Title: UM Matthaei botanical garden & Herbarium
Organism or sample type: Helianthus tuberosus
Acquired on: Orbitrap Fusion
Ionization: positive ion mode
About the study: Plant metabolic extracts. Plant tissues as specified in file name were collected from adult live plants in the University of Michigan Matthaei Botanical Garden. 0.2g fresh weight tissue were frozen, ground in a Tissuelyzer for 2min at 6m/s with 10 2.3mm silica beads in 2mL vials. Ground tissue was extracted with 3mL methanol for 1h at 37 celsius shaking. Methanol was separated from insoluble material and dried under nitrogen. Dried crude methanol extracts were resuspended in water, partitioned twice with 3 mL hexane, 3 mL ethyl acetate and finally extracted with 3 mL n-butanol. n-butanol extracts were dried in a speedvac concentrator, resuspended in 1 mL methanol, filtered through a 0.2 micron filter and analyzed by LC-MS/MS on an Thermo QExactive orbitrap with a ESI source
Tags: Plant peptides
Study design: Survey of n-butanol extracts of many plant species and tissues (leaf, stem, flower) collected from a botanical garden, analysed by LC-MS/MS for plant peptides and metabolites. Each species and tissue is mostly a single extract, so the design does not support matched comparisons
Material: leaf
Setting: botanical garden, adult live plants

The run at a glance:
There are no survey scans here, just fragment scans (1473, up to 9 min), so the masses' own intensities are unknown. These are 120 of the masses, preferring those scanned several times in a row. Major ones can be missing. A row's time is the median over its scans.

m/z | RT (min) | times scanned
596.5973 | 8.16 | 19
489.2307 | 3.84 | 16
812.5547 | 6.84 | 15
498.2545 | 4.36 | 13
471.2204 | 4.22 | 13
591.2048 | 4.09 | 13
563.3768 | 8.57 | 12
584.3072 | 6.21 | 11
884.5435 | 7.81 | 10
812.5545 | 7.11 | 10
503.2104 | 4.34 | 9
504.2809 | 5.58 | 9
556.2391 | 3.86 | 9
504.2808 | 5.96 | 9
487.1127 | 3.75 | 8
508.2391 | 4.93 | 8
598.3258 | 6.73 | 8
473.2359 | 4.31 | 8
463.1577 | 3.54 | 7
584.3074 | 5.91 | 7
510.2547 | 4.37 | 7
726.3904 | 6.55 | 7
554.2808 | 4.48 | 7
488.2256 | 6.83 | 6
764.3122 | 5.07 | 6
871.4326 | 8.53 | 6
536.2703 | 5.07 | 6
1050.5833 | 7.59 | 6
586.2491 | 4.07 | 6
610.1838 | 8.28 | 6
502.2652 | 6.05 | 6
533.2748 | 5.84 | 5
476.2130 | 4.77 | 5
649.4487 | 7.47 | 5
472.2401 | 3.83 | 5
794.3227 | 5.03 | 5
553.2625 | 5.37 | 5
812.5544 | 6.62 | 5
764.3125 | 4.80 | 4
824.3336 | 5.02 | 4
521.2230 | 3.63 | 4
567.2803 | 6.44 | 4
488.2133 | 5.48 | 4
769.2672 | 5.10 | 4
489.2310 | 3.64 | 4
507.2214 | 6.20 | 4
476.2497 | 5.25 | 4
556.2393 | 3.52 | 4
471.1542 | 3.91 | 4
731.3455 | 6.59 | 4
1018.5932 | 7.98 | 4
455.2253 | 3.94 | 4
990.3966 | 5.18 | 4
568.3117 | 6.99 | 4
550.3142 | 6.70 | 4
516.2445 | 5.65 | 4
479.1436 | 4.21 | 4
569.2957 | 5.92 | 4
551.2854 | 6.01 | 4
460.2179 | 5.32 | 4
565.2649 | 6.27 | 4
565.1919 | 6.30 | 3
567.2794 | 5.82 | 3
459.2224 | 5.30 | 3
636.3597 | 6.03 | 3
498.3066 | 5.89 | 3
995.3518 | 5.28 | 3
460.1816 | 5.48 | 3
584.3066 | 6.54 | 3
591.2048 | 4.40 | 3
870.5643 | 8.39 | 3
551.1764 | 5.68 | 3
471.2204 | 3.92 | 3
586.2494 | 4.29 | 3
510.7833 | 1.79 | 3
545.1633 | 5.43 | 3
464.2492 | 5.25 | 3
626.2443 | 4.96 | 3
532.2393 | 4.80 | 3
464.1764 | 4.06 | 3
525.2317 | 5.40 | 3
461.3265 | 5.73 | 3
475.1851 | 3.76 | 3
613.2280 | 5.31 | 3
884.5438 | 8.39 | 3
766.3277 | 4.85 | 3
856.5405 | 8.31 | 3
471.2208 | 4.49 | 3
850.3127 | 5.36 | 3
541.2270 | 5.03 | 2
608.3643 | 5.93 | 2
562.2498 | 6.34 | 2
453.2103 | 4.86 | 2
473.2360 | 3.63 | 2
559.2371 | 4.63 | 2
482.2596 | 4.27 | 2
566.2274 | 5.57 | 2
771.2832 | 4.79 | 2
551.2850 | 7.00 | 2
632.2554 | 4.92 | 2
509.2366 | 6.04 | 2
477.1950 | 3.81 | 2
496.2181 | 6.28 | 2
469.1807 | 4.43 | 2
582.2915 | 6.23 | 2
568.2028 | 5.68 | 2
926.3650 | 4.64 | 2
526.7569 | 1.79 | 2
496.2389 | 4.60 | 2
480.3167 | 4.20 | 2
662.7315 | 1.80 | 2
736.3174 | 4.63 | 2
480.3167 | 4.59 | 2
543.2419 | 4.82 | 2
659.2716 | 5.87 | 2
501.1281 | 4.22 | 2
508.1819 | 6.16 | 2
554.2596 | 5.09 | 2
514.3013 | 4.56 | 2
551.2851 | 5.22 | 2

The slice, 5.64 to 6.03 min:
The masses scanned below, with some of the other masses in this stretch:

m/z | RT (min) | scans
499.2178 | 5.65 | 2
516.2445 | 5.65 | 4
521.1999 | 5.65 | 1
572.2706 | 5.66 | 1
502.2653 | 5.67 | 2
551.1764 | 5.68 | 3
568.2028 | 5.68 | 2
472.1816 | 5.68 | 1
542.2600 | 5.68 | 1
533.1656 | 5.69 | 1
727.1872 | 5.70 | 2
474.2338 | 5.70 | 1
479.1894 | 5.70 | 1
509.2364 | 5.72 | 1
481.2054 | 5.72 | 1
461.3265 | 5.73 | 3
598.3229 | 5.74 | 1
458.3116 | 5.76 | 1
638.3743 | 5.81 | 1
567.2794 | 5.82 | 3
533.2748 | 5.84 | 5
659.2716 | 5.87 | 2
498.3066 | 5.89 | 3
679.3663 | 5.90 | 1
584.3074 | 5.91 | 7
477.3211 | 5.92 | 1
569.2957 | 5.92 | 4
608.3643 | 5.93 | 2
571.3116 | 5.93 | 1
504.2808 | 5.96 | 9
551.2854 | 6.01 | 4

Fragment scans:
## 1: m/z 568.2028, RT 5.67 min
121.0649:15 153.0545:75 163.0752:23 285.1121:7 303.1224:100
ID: Ion C26H34NO13+, likely [M+NH4]+ of C26H30O13; structure open.
Peak formulas, by exact mass: 303.1224 = C17H19O5+; 285.1121 = C17H17O4+; 163.0752 = C10H11O2+; 153.0545 = C8H9O3+; 121.0649 = C8H9O+

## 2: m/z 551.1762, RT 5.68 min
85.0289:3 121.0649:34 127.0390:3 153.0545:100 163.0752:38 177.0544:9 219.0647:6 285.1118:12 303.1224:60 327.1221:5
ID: Appears at about the same time as scan 1, and the two masses fit one molecule, C26H30O13, as [M+NH4]+ there and [M+H]+ here. The ion is then C26H31O13+.
Peak formulas, by exact mass: 327.1221 = C19H19O5+; 303.1224 = C17H19O5+; 285.1118 = C17H17O4+; 219.0647 = C12H11O4+; 177.0544 = C10H9O3+; 163.0752 = C10H11O2+; 153.0545 = C8H9O3+; 121.0649 = C8H9O+

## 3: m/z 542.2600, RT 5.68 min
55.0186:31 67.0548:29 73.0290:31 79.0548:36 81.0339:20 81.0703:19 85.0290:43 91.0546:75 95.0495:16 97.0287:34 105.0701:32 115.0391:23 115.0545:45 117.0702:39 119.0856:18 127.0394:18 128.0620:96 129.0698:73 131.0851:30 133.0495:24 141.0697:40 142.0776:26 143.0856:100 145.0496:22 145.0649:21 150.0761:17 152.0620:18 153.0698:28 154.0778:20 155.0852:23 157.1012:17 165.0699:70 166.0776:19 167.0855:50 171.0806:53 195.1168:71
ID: Tentative composition C26H40NO11+.
Peak formulas, by exact mass: 195.1168 = C15H15+; 171.0806 = C12H11O+; 167.0855 = C13H11+; 166.0776 = C13H10+•; 165.0699 = C13H9+; 157.1012 = C12H13+; 155.0852 = C12H11+; 154.0778 = C12H10+•; 153.0698 = C12H9+; 152.0620 = C12H8+•; 150.0761 = C5H12NO4+; 145.0649 = C10H9O+; 145.0496 = C6H9O4+; 143.0856 = C11H11+; 142.0776 = C11H10+•; 141.0697 = C11H9+; 133.0495 = C5H9O4+; 131.0851 = C10H11+; 129.0698 = C10H9+; 128.0620 = C10H8+•; 127.0394 = C6H7O3+; 119.0856 = C9H11+; 117.0702 = C9H9+; 115.0545 = C9H7+; 115.0391 = C5H7O3+; 105.0701 = C8H9+; 97.0287 = C5H5O2+; 95.0495 = C6H7O+; 91.0546 = C7H7+; 85.0290 = C4H5O2+; 81.0703 = C6H9+; 81.0339 = C5H5O+; 79.0548 = C6H7+; 73.0290 = C3H5O2+; 67.0548 = C5H7+; 55.0186 = C3H3O+

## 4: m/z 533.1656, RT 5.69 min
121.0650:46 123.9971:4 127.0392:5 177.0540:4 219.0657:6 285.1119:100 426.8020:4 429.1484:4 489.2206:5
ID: Tentative composition C26H29O12+.
Peak formulas, by exact mass: 285.1119 = C17H17O4+; 219.0657 = C12H11O4+; 177.0540 = C10H9O3+; 127.0392 = C6H7O3+; 121.0650 = C8H9O+

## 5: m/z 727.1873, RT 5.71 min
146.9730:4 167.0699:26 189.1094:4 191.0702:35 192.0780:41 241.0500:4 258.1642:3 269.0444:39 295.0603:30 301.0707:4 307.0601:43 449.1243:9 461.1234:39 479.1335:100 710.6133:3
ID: Ion C35H35O17+, likely [M+H]+ of C35H34O17; structure open.
Peak formulas, by exact mass: 479.1335 = C26H23O9+; 461.1234 = C26H21O8+; 449.1243 = C25H21O8+; 307.0601 = C18H11O5+; 301.0707 = C16H13O6+; 295.0603 = C17H11O5+; 269.0444 = C15H9O5+; 241.0500 = C14H9O4+; 192.0780 = C11H12O3+•; 191.0702 = C11H11O3+; 167.0699 = C9H11O3+

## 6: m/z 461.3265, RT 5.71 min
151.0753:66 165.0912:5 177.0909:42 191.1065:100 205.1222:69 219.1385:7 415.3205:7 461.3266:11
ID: Composition C28H45O5+; not identified further.
Peak formulas, by exact mass: 461.3266 = C28H45O5+ precursor; 415.3205 = C27H43O3+; 219.1385 = C14H19O2+; 205.1222 = C13H17O2+; 191.1065 = C12H15O2+; 177.0909 = C11H13O2+; 165.0912 = C10H13O2+; 151.0753 = C9H11O2+

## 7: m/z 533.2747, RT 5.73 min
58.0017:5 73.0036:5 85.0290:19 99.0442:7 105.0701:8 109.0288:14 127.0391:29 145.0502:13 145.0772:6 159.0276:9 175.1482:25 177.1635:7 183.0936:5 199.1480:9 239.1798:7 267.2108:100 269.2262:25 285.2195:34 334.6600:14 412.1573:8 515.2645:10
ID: Tentative composition C29H41O9+.
Peak formulas, by exact mass: 515.2645 = C29H39O8+; 269.2262 = C20H29+; 267.2108 = C20H27+; 239.1798 = C18H23+; 199.1480 = C15H19+; 177.1635 = C13H21+; 175.1482 = C13H19+; 145.0502 = C6H9O4+; 127.0391 = C6H7O3+; 109.0288 = C6H5O2+; 105.0701 = C8H9+; 99.0442 = C5H7O2+; 85.0290 = C4H5O2+

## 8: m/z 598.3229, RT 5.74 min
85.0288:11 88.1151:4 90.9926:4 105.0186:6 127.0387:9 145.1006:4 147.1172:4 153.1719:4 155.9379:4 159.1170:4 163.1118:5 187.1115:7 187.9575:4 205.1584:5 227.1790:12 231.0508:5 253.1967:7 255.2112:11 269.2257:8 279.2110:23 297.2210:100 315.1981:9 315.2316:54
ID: Ion C30H48NO11+, likely [M+NH4]+ of C30H44O11; structure open.
Peak formulas, by exact mass: 315.2316 = C21H31O2+; 297.2210 = C21H29O+; 279.2110 = C21H27+; 269.2257 = C20H29+; 255.2112 = C19H27+; 231.0508 = C9H11O7+; 227.1790 = C17H23+; 205.1584 = C14H21O+; 187.1115 = C13H15O+; 163.1118 = C11H15O+; 159.1170 = C12H15+; 145.1006 = C11H13+; 127.0387 = C6H7O3+; 105.0186 = C3H5O4+; 85.0288 = C4H5O2+

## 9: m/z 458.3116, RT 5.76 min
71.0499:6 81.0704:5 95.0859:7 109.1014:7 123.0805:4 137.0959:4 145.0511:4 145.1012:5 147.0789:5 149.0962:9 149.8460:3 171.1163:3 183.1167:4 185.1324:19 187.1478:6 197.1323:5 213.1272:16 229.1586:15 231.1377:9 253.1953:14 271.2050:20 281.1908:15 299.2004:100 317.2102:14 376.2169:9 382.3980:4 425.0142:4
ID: Composition C24H44NO7+; not identified further. Much of the strong signal is not assigned to this ion.

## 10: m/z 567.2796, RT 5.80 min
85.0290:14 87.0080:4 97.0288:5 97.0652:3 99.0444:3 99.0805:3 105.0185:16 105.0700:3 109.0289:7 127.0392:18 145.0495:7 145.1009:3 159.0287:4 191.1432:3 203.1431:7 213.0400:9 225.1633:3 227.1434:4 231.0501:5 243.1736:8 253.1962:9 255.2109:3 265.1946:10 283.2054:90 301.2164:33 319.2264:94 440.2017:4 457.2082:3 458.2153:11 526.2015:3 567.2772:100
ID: Composition C29H43O11+; not identified further.
Peak formulas, by exact mass: 567.2772 = C29H43O11+ precursor; 458.2153 = C22H34O10+•; 319.2264 = C20H31O3+; 301.2164 = C20H29O2+; 283.2054 = C20H27O+; 265.1946 = C20H25+; 253.1962 = C19H25+; 243.1736 = C17H23O+; 231.0501 = C9H11O7+; 227.1434 = C16H19O+; 213.0400 = C9H9O6+; 203.1431 = C14H19O+; 159.0287 = C6H7O5+; 145.0495 = C6H9O4+; 127.0392 = C6H7O3+; 109.0289 = C6H5O2+; 105.0185 = C3H5O4+; 97.0288 = C5H5O2+; 87.0080 = C3H3O3+; 85.0290 = C4H5O2+

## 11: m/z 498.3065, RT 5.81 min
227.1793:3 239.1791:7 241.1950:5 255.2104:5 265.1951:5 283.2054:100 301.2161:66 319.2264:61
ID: Ion C26H44NO8+, likely [M+NH4]+ of C26H40O8; structure open.
Peak formulas, by exact mass: 319.2264 = C20H31O3+; 301.2161 = C20H29O2+; 265.1951 = C20H25+; 255.2104 = C19H27+; 241.1950 = C18H25+; 239.1791 = C18H23+

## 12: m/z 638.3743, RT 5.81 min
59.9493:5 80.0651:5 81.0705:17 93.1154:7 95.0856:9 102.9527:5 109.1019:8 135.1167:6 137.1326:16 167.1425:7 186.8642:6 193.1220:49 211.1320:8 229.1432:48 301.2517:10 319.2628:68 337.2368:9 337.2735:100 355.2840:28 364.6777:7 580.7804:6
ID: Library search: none. Candidate ion formulas, none certain: C30H56NO13+, score 0.63. The first would be C30H52O13 as [M+NH4]+. If C30H56NO13+: assigned ions: 355.2840 C21H39O4+, 337.2735 C21H37O3+, 337.2368 C20H33O4+, 319.2628 C21H35O2+, 301.2517 C21H33O+, 229.1432 C12H21O4+, 211.1320 C12H19O3+, 193.1220 C12H17O2+, 167.1425 C11H19O+, 137.1326 C10H17+, 135.1167 C10H15+, 109.1019 C8H13+, 95.0856 C7H11+, 81.0705 C6H9+.

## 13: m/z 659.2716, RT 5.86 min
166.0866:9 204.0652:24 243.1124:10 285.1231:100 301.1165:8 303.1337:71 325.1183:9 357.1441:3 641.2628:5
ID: Ion C35H39N4O9+, likely [M+H]+ of C35H38N4O9; structure open.
Peak formulas, by exact mass: 641.2628 = C35H37N4O8+; 325.1183 = C18H17N2O4+; 303.1337 = C16H19N2O4+; 285.1231 = C16H17N2O3+; 243.1124 = C14H15N2O2+; 204.0652 = C11H10NO3+; 166.0866 = C9H12NO2+
Ranked candidates for C35H38N4O9 [M+H]+: COC(=O)C1C(=O)c2c([nH]c(Cc3[nH]c(C=O)c(C)c3CCO)c2C)C1c1[nH]c(C=C2NC(=O)C(C3CO3)=C2C)c(C)c1CCC(=O)O (in silico) (20%); not listed (80%)

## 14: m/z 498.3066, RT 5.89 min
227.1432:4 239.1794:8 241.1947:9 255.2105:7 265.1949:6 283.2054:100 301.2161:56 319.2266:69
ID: Ion C26H44NO8+, likely [M+NH4]+ of C26H40O8; structure open.
Peak formulas, by exact mass: 319.2266 = C20H31O3+; 301.2161 = C20H29O2+; 265.1949 = C20H25+; 255.2105 = C19H27+; 241.1947 = C18H25+; 239.1794 = C18H23+; 227.1432 = C16H19O+

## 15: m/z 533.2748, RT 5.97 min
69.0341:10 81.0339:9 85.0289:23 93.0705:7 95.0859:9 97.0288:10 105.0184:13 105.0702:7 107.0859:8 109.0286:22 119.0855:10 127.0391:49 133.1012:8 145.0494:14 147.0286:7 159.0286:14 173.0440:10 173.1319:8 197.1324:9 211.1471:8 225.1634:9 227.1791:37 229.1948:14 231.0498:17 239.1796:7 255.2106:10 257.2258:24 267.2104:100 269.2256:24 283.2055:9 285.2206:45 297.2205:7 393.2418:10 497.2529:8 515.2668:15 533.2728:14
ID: Composition C29H41O9+; not identified further.
Peak formulas, by exact mass: 533.2728 = C29H41O9+ precursor; 497.2529 = C29H37O7+; 393.2418 = C26H33O3+; 297.2205 = C21H29O+; 285.2206 = C20H29O+; 283.2055 = C20H27O+; 269.2256 = C20H29+; 267.2104 = C20H27+; 257.2258 = C19H29+; 255.2106 = C19H27+; 239.1796 = C18H23+; 231.0498 = C9H11O7+; 229.1948 = C17H25+; 227.1791 = C17H23+; 225.1634 = C17H21+; 197.1324 = C15H17+; 173.1319 = C13H17+; 173.0440 = C7H9O5+; 159.0286 = C6H7O5+; 147.0286 = C5H7O5+; 145.0494 = C6H9O4+; 133.1012 = C10H13+; 127.0391 = C6H7O3+; 119.0855 = C9H11+; 109.0286 = C6H5O2+; 107.0859 = C8H11+; 105.0702 = C8H9+; 105.0184 = C3H5O4+; 97.0288 = C5H5O2+; 95.0859 = C7H11+; 93.0705 = C7H9+; 85.0289 = C4H5O2+; 81.0339 = C5H5O+; 69.0341 = C4H5O+

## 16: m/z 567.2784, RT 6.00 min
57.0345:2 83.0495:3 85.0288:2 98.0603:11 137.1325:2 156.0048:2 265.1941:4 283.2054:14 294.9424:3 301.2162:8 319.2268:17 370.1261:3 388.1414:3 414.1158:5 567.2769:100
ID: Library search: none. No formula scored well. Small ions: 137.1325 C10H17+, 98.0603 C5H8NO+, 85.0288 C4H5O2+, 83.0495 C5H7O+.

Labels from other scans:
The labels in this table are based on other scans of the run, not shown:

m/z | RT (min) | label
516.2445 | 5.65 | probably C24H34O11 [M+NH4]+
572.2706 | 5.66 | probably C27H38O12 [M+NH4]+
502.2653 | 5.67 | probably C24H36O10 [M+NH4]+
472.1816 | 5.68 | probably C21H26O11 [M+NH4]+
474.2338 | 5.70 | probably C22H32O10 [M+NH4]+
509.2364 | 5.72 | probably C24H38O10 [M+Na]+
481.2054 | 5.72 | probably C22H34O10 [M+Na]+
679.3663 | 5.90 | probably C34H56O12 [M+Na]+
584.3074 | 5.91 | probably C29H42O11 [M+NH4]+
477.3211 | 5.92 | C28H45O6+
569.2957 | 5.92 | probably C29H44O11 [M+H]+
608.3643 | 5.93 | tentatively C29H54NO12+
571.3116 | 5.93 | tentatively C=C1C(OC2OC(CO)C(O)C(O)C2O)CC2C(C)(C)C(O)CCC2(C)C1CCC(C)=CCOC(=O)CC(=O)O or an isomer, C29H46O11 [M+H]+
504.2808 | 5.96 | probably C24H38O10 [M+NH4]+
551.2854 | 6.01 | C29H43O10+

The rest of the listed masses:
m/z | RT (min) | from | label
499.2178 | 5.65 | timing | probably [M+H]+ of the molecule that gives 516.2445 (C24H34O11)
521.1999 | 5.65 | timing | probably [M+Na]+ of the molecule that gives 516.2445 (C24H34O11)
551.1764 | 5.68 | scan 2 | probably C26H30O13 [M+H]+
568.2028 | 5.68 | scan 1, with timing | probably [M+NH4]+ of the molecule that gives 551.1764 (C26H30O13)
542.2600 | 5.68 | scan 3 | tentatively C26H40NO11+
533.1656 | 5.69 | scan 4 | tentatively C26H29O12+
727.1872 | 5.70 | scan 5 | probably C35H34O17 [M+H]+
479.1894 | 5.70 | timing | probably [M+Na]+ of the molecule that gives 474.2338 (C22H32O10)
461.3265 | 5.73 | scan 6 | C28H45O5+
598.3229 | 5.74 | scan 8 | probably C30H44O11 [M+NH4]+
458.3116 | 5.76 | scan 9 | probably C24H44NO7+ (the spectrum may be mixed)
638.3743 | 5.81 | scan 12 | unknown
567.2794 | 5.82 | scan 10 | C29H43O11+
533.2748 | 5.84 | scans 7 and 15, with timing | probably [M+H-2H2O]+ of the molecule that gives 569.2957 (C29H44O11)
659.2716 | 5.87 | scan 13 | probably C35H38N4O9 [M+H]+
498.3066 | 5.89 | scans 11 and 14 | probably C26H40O8 [M+NH4]+

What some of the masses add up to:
- At 5.65 min, 3 masses probably come from one molecule, C24H34O11: 516.2445 [M+NH4]+, 499.2178 [M+H]+ and 521.1999 [M+Na]+.
- At 5.68 min, 2 masses probably come from one molecule, C26H30O13: 551.1764 [M+H]+ and 568.2028 [M+NH4]+.
- At 5.70 min, 2 masses probably come from one molecule, C22H32O10: 474.2338 [M+NH4]+ and 479.1894 [M+Na]+.
- At 5.92 min, 2 masses probably come from one molecule, C29H44O11: 569.2957 [M+H]+ and 533.2748 [M+H-2H2O]+.